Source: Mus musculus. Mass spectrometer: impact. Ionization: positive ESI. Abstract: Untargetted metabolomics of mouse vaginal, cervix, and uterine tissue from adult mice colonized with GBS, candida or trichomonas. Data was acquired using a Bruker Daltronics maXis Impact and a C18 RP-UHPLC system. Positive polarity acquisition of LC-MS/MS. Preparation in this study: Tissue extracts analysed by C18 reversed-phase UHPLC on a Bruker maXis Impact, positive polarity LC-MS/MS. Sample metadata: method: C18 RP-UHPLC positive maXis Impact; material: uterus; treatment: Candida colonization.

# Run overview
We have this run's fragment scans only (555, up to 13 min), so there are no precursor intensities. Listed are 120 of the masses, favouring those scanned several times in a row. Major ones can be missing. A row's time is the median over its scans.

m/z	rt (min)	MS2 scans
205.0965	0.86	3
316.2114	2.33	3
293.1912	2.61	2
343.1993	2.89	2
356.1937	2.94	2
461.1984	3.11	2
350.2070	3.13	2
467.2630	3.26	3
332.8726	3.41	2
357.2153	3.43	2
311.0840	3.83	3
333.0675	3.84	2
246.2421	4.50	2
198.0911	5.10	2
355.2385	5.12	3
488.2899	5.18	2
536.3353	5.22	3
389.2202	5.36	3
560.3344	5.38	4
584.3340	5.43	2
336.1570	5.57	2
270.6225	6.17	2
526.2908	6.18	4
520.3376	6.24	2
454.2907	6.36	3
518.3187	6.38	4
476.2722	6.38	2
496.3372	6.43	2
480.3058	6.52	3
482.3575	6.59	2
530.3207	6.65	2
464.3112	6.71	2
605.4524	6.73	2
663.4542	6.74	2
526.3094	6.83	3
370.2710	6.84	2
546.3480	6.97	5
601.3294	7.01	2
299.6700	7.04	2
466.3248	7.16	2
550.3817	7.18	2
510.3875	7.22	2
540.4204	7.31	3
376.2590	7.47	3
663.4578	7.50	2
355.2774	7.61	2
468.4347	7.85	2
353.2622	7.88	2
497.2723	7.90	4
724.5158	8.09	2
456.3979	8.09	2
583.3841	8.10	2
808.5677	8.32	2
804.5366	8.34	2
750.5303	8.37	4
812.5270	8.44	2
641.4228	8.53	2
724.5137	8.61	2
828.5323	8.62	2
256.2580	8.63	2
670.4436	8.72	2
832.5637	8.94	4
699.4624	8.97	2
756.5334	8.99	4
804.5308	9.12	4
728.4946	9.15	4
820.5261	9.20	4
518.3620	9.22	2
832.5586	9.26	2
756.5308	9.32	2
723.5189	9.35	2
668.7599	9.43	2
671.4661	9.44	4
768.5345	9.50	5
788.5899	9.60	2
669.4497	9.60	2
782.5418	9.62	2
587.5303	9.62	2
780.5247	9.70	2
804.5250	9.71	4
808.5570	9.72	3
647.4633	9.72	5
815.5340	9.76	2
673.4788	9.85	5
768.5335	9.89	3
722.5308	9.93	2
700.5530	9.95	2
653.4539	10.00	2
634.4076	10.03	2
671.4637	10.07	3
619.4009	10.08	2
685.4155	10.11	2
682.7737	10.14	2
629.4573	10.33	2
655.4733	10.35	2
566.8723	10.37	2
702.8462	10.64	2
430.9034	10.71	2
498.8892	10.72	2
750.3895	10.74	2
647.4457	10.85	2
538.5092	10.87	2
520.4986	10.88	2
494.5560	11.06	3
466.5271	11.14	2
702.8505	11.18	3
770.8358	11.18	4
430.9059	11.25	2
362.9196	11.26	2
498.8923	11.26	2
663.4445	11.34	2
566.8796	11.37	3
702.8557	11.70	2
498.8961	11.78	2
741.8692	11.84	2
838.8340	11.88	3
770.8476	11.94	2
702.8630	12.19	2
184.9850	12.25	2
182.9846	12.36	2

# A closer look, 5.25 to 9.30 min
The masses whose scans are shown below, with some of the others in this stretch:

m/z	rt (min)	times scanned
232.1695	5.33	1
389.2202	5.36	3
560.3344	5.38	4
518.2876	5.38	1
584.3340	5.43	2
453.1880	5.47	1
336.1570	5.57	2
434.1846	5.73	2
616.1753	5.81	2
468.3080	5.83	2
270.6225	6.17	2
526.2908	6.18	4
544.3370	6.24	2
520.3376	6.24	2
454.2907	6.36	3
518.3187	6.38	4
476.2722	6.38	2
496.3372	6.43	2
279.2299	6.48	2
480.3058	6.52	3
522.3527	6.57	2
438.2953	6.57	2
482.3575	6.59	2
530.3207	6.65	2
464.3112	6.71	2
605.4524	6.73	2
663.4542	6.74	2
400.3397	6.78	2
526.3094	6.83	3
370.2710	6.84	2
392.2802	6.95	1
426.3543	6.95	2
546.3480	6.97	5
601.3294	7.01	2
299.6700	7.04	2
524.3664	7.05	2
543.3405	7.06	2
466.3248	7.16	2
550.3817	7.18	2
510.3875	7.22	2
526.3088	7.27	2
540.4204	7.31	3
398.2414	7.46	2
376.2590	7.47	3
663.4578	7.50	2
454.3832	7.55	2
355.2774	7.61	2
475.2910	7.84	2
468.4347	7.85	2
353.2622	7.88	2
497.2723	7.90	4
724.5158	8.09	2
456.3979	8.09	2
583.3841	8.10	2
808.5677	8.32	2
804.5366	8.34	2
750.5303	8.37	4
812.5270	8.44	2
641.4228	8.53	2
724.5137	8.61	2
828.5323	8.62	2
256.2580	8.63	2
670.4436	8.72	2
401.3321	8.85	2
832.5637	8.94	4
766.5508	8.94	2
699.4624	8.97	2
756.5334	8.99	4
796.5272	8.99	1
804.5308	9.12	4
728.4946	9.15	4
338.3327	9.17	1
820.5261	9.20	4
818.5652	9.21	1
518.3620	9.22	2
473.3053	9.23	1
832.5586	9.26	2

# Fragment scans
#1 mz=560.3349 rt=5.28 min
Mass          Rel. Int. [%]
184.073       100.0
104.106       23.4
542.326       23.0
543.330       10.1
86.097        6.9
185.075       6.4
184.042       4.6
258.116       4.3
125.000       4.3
Probably LPC 20:4;O, C28H50NO8P, as [M+H]+. (p = 0.79).
Annotated peaks: m/z 86.097 C5H12N+; m/z 104.106 C5H14NO+; m/z 125.000 C2H6O4P+; m/z 542.326 C28H49NO7P+ (loss of H2O)

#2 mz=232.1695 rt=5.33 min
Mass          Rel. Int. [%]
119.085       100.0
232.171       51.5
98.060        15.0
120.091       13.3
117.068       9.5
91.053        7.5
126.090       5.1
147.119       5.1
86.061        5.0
Ranked ion formulas (unconfirmed): C15H22NO+, score 0.63; C12H26NOS+, score 0.37. Top candidate: [M+H]+ of C15H21NO. Under C15H22NO+: fragments: 126.090 C7H12NO+, 119.085 C9H11+, 117.068 C9H9+, 98.060 C5H8NO+, 91.053 C7H7+, 86.061 C4H8NO+. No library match.

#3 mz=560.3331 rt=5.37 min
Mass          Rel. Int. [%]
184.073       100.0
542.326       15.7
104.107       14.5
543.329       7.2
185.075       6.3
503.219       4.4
Ion C28H51NO8P+, likely [M+H]+ of C28H50NO8P; structure open. (p = 0.99). Class: Glycerophospholipids.
Annotated peaks: m/z 104.107 C5H14NO+; m/z 542.326 C28H49NO7P+ (loss of H2O)

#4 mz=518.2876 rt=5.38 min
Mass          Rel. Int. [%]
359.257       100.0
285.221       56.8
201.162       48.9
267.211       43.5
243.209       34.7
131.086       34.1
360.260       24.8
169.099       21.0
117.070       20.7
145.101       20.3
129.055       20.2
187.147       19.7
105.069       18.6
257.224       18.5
Probably LPE 20:4;O, C25H44NO8P, as [M+H]+. (p = 0.79).
Annotated peaks: m/z 105.069 C8H9+; m/z 117.070 C9H9+; m/z 129.055 C6H9O3+; m/z 131.086 C10H11+; m/z 145.101 C11H13+; m/z 187.147 C14H19+; m/z 201.162 C15H21+; m/z 243.209 C18H27+; m/z 257.224 C19H29+; m/z 267.211 C20H27+; m/z 285.221 C20H29O+; m/z 359.257 C23H35O3+

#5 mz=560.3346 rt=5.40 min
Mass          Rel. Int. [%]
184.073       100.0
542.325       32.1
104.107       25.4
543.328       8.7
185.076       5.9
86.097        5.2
Probably LPC 20:4;O, C28H50NO8P, as [M+H]+. (p = 0.81).
Annotated peaks: m/z 86.097 C5H12N+; m/z 104.107 C5H14NO+; m/z 542.325 C28H49NO7P+ (loss of H2O)

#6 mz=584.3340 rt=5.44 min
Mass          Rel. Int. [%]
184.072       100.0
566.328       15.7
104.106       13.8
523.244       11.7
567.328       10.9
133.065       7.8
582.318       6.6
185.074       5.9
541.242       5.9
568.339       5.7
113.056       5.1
Tentatively the lipid PC 22:5 (C30H50NO8P, [M+H]+). (p = 0.51).
Annotated peaks: m/z 104.106 C5H14NO+; m/z 133.065 C9H9O+

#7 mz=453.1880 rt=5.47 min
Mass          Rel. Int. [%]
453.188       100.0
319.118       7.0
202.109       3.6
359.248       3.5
Ion formula probably C24H30NaO7+. A better scan would help confirm this.

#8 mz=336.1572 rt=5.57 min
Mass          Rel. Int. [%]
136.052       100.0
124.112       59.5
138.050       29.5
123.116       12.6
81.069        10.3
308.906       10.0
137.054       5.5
Low-mass fragments fit 124.112 C8H14N+. Ranked ion formulas (unconfirmed): C13H26N3O5S+, score 0.15. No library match.

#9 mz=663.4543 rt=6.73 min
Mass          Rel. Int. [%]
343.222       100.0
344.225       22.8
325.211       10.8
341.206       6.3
[2M+Na]+ of C20H32O3; a weak lead is Grindelic acid, CC1=CCC2C(C)(C)CCCC2(C)C12CCC(C)(CC(=O)O)O2 or something close to it. Another ion of the same compound would help confirm this. (p = 0.59)

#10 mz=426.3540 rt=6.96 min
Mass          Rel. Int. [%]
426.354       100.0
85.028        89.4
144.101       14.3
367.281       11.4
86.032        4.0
C25H47NO4, seen as [M+H]+: CAR 18:1. (acylcarnitine).
Annotated peaks: m/z 85.028 C4H5O2+; m/z 144.101 C7H14NO2+; m/z 367.281 C22H39O4+ (loss of C3H9N); m/z 426.354 precursor

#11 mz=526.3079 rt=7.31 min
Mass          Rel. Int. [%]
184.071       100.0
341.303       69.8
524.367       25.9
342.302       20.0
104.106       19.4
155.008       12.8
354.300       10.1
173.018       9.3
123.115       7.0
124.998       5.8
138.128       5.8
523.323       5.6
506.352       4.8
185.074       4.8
Tentatively the lipid LPS 18:0 (C24H48NO9P, [M+H]+). (p = 0.57).
Annotated peaks: m/z 104.106 C5H14NO+; m/z 123.115 C9H15+; m/z 124.998 C2H6O4P+; m/z 138.128 C9H16N+; m/z 155.008 C3H8O5P+; m/z 173.018 C3H10O6P+; m/z 341.303 C21H41O3+; m/z 354.300 C21H40NO3+

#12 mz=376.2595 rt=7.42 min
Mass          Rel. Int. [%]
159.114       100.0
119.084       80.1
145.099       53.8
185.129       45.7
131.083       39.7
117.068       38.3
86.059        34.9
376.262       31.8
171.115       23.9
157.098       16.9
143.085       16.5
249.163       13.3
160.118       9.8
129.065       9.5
Ion C26H34NO+, likely [M+H]+ of C26H33NO; structure open. (p = 0.87).
Annotated peaks: m/z 86.059 C4H8NO+; m/z 117.068 C9H9+; m/z 119.084 C9H11+; m/z 143.085 C11H11+; m/z 145.099 C11H13+; m/z 159.114 C12H15+; m/z 171.115 C13H15+; m/z 185.129 C14H17+; m/z 249.163 C19H21+; m/z 376.262 precursor

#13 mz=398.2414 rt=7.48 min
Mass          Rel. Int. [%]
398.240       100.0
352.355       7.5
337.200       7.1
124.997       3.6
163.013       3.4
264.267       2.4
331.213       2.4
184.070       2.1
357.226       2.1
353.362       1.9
Elutes with scan 12, and together they fit one molecule, C26H33NO, as [M+H]+ there and [M+Na]+ here. So this ion is probably C26H33NNaO+.

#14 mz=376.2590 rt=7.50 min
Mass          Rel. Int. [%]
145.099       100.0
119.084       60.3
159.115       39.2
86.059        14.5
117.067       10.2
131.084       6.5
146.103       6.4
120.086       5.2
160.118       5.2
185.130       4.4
Ion C26H34NO+, likely [M+H]+ of C26H33NO; structure open. (p = 0.88).
Annotated peaks: m/z 86.059 C4H8NO+; m/z 117.067 C9H9+; m/z 119.084 C9H11+; m/z 131.084 C10H11+; m/z 145.099 C11H13+; m/z 159.115 C12H15+; m/z 185.130 C14H17+

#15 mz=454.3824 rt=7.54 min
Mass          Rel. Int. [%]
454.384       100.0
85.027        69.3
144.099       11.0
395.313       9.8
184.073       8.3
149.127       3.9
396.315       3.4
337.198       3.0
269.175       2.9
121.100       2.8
Tentatively the lipid CAR 20:1 (C27H52NO4, [M]+). (p = 0.61).
Annotated peaks: m/z 85.027 C4H5O2+; m/z 121.100 C9H13+; m/z 144.099 C7H14NO2+; m/z 269.175 C15H25O4+; m/z 395.313 C24H43O4+ (loss of C3H9N); m/z 454.384 precursor

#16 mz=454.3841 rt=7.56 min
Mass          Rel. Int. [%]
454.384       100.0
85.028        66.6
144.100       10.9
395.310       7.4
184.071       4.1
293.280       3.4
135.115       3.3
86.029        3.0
Fragments are those of a acylcarnitine. Mass fits CAR 20:1, C27H51NO4, as [M+H]+. Double-bond position and branching are not determined.
Annotated peaks: m/z 85.028 C4H5O2+; m/z 135.115 C10H15+; m/z 144.100 C7H14NO2+; m/z 293.280 C20H37O+; m/z 395.310 C24H43O4+ (loss of C3H9N); m/z 454.384 precursor

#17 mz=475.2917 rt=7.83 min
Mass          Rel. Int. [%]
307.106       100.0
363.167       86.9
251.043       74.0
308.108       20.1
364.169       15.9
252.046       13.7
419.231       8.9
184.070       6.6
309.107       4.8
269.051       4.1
Tentatively bis(2,4-ditert-butylphenyl) hydrogen phosphate, CC(C)(C)c1ccc(OP(=O)(O)Oc2ccc(C(C)(C)C)cc2C(C)(C)C)c(C(C)(C)C)c1 (C28H43O4P, [M+H]+). (p = 0.57). Class: Organic phosphoric acids and derivatives.
Annotated peaks: m/z 251.043 C12H12O4P+; m/z 307.106 C16H20O4P+; m/z 363.167 C20H28O4P+; m/z 419.231 C24H36O4P+ (loss of C4H8)
Structure candidates for C28H43O4P [M+H]+, most likely first: bis(2,4-ditert-butylphenyl) hydrogen phosphate, CC(C)(C)c1ccc(OP(=O)(O)Oc2ccc(C(C)(C)C)cc2C(C)(C)C)c(C(C)(C)C)c1, p=0.57; something else, p=0.43

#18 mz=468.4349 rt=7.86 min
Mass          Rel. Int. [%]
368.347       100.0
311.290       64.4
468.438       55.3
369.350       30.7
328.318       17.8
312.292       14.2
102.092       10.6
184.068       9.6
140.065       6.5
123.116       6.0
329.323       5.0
[M+H]+ of C29H57NO3; a weak lead is CCCCCCCCCCCCCCCCCC(=O)OCCN1C(C)(C)CC(O)CC1(C)C or something close to it. (p = 0.62). Class: Fatty Acyls.
Annotated peaks: m/z 102.092 C5H12NO+; m/z 123.116 C9H15+; m/z 311.290 C20H39O2+; m/z 328.318 C20H42NO2+; m/z 368.347 C23H46NO2+; m/z 468.438 precursor

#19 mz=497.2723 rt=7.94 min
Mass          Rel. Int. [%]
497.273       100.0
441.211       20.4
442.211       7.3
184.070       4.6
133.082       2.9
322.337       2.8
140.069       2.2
Appears at about the same time as scan 17, and together they fit one molecule, C28H43O4P, as [M+H]+ there and [M+Na]+ here. The ion is then C28H43NaO4P+.
Annotated peaks: m/z 441.211 C24H35NaO4P+ (loss of C4H8); m/z 497.273 precursor

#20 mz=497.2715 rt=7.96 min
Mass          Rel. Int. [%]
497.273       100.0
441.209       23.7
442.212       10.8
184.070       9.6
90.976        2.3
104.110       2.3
Comes out with scan 17, and the two masses fit one molecule, C28H43O4P, as [M+H]+ there and [M+Na]+ here. Going by this scan only: Precursor loses C4H8 to 441.209. Ranked ion formulas (unconfirmed): C26H41O9+, score 0.10. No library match.

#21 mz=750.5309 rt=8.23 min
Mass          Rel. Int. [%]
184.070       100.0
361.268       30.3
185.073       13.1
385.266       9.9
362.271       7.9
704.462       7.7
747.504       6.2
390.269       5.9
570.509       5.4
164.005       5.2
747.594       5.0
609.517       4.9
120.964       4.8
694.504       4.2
Composition C43H77NO7P+; not identified further.

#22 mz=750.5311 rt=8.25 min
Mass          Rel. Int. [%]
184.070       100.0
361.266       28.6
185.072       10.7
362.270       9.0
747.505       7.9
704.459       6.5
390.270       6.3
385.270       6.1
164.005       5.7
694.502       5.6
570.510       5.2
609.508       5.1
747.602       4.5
Ion formula probably C43H77NO7P+. A better scan would help confirm this. (p = 0.59).
Annotated peaks: m/z 390.270 C20H41NO4P+

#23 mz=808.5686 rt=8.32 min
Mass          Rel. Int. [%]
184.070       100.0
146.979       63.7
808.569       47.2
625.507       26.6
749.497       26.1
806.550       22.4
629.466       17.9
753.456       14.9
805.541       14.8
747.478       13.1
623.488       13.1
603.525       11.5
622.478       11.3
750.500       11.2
Precursor loses C3H9N to 749.497. No confident formula. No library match.

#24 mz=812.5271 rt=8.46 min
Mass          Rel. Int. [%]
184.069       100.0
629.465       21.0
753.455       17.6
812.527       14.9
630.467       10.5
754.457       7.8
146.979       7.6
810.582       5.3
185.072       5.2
Ion formula probably C42H80NNaO10P+. (p = 0.62). Class: Glycerophospholipids.
Annotated peaks: m/z 753.455 C39H71NaO10P+ (loss of C3H9N); m/z 812.527 precursor

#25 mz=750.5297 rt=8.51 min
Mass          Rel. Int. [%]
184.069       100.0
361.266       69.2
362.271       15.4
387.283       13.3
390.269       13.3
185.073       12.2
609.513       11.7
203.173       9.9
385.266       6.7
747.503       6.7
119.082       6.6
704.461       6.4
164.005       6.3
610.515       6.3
Composition C43H77NO7P+; not identified further.

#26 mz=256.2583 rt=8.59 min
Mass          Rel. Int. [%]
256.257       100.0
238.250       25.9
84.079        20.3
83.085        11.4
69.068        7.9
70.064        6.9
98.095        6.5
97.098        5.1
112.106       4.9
No confident formula. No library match.

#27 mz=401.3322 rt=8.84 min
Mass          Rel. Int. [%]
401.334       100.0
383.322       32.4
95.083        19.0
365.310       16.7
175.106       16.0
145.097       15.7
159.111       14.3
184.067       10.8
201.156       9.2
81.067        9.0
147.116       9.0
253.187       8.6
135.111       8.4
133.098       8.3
Precursor loses H2O to 383.322, 2 H2O to 365.310. Ranked ion formulas (unconfirmed): C22H45N2O4+, score 0.46. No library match.

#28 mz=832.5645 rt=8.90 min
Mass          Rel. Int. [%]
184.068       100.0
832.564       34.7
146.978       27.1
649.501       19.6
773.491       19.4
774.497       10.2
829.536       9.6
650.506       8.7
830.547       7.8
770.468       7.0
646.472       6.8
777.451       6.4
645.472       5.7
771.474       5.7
Ion formula probably C46H82NNaO8P+. The selected precursor is its M+2 isotope peak. (p = 0.66)

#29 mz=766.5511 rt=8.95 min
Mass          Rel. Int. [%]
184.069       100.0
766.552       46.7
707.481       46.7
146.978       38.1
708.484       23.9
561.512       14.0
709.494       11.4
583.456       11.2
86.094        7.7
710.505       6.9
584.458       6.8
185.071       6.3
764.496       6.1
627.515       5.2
Ion formula probably C40H81NO10P+. A better scan would help confirm this. (p = 0.74).
Annotated peaks: m/z 86.094 C5H12N+; m/z 583.456 C34H63O7+; m/z 627.515 C37H71O7+; m/z 707.481 C37H72O10P+ (loss of C3H9N); m/z 708.484 C36H71NO10P+ (loss of C4H10); m/z 709.494 C37H74O10P+ (loss of C3H7N); m/z 766.552 precursor

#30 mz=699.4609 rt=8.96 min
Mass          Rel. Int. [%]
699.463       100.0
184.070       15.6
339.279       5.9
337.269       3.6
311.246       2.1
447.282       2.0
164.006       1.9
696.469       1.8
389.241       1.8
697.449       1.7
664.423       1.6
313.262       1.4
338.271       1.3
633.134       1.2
Ion formula probably C37H68N2O8P+.
Annotated peaks: m/z 664.423 C37H63NO7P+ (loss of H2O + NH3); m/z 699.463 precursor

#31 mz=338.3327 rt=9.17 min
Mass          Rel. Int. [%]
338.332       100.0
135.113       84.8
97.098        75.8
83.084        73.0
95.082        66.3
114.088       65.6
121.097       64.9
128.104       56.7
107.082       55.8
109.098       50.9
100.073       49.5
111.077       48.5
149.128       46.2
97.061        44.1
Low-mass fragments fit 83.084 C6H11+. No confident formula. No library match.

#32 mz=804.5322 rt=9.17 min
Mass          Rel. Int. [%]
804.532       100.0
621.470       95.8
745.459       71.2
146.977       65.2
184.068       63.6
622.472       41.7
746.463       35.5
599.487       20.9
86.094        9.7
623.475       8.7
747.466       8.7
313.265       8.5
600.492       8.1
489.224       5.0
Precursor loses C3H9N to 745.459. Low-mass fragments fit 86.094 C5H12N+. No confident formula. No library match.

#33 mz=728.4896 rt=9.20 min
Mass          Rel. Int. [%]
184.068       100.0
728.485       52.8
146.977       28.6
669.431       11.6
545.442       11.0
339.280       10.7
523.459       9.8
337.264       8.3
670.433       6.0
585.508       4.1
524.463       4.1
Ion formula probably C39H71NO9P+. A better scan would help confirm this.

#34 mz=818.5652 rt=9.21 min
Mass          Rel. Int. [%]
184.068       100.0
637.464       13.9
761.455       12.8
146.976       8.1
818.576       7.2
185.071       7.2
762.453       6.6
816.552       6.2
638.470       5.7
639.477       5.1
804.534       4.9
Ion formula probably C47H81NO8P+. A better scan would help confirm this. Much of the strong signal is not assigned to this ion.

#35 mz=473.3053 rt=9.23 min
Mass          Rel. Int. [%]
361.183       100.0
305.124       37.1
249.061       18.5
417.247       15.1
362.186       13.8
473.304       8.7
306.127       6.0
Ranked ion formulas (unconfirmed): C25H45O8+, score 0.15. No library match.

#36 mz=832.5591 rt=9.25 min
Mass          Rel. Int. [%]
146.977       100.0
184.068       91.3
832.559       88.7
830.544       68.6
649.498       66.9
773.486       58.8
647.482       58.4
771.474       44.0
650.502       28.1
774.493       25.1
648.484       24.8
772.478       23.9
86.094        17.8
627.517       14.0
Precursor loses C3H9N to 773.486. Low-mass fragments fit 86.094 C5H12N+. Often a marker: 86.094 (leucine or isoleucine immonium); isomers are possible. No confident formula. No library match.

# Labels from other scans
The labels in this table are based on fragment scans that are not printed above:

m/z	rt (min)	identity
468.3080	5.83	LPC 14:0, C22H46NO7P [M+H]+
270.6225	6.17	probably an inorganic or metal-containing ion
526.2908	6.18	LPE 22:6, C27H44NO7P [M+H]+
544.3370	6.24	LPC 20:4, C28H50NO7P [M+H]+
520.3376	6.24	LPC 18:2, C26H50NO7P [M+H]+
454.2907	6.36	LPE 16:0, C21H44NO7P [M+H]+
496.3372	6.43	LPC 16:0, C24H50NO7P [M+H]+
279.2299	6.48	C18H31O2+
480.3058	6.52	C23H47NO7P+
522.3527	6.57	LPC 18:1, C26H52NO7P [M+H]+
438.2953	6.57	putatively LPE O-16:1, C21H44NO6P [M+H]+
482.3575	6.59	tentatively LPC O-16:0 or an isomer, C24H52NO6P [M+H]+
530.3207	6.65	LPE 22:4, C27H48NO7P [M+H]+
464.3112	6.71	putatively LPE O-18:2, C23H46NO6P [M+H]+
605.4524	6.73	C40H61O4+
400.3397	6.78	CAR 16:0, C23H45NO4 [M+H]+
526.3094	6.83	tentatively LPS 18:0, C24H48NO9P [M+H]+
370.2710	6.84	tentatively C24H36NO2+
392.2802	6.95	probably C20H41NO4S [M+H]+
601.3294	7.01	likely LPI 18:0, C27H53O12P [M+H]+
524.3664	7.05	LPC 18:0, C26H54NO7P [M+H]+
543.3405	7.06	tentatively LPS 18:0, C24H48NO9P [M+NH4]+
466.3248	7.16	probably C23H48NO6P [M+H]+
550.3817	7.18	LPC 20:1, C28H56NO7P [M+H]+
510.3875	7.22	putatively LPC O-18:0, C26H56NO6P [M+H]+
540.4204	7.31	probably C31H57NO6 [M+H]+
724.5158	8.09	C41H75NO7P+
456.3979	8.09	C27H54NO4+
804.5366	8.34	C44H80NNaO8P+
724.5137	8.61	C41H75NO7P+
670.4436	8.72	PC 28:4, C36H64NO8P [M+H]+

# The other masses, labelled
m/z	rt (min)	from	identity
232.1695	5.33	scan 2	not assigned
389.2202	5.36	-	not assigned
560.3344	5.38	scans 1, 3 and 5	likely LPC 20:4;O, C28H50NO8P [M+H]+
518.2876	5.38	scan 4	likely LPE 20:4;O, C25H44NO8P [M+H]+
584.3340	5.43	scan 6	tentatively PC 22:5, C30H50NO8P [M+H]+
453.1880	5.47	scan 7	tentatively C24H30NaO7+
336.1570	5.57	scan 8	not assigned
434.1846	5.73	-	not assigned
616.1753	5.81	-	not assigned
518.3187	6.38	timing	probably [M+Na]+ of the molecule that gives 496.3372 (LPC 16:0)
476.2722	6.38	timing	probably [M+Na]+ of the molecule that gives 454.2907 (LPE 16:0)
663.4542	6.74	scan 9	tentatively Grindelic acid or an isomer, C20H32O3 [2M+Na]+
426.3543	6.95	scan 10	putatively CAR 18:1, C25H47NO4 [M+H]+
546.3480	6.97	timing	probably [M+Na]+ of the molecule that gives 524.3664 (LPC 18:0)
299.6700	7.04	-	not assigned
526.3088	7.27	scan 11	tentatively LPS 18:0, C24H48NO9P [M+H]+
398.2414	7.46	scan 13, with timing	probably [M+Na]+ of the molecule that gives 376.2590 (C26H33NO)
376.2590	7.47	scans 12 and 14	probably C26H33NO [M+H]+
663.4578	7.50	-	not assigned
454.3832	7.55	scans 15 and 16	CAR 20:1, C27H51NO4 [M+H]+
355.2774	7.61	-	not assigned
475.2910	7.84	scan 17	tentatively bis(2,4-ditert-butylphenyl) hydrogen phosphate, C28H43O4P [M+H]+, usually a lab contaminant
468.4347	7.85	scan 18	tentatively CCCCCCCCCCCCCCCCCC(=O)OCCN1C(C)(C)CC(O)CC1(C)C or an isomer, C29H57NO3 [M+H]+, usually a lab contaminant
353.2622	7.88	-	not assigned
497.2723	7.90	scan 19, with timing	probably [M+Na]+ of the molecule that gives 475.2910 (C28H43O4P), usually a lab contaminant
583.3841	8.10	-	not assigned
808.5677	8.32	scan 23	not assigned
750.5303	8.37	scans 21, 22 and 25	probably C43H77NO7P+
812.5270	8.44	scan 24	tentatively C42H80NNaO10P+
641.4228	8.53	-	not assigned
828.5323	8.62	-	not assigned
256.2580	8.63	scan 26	not assigned
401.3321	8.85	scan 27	not assigned
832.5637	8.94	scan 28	perhaps an isotope peak of C46H82NNaO8P+
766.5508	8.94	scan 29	tentatively C40H81NO10P+
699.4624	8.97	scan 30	tentatively C37H68N2O8P+
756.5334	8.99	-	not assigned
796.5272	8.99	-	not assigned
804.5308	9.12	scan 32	not assigned
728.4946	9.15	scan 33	tentatively C39H71NO9P+
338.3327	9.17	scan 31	not assigned
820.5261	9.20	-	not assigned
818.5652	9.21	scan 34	tentatively C47H81NO8P+ (the spectrum may be mixed)
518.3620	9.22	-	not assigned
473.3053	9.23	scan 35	not assigned
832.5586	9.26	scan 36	not assigned

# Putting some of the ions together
- At 6.36 min, 2 masses probably come from one molecule, LPE 16:0 (C21H44NO7P): 454.2907 [M+H]+ and 476.2722 [M+Na]+.
- At 6.43 min, 2 masses probably come from one molecule, LPC 16:0 (C24H50NO7P): 496.3372 [M+H]+ and 518.3187 [M+Na]+.
- At 7.05 min, 2 masses probably come from one molecule, LPC 18:0 (C26H54NO7P): 524.3664 [M+H]+ and 546.3480 [M+Na]+.
- At 7.47 min, 2 masses probably come from one molecule, C26H33NO: 376.2590 [M+H]+ and 398.2414 [M+Na]+.
- At 7.84 min, 2 masses probably come from one molecule, tentatively bis(2,4-ditert-butylphenyl) hydrogen phosphate (C28H43O4P), usually a lab contaminant: 475.2910 [M+H]+ and 497.2723 [M+Na]+.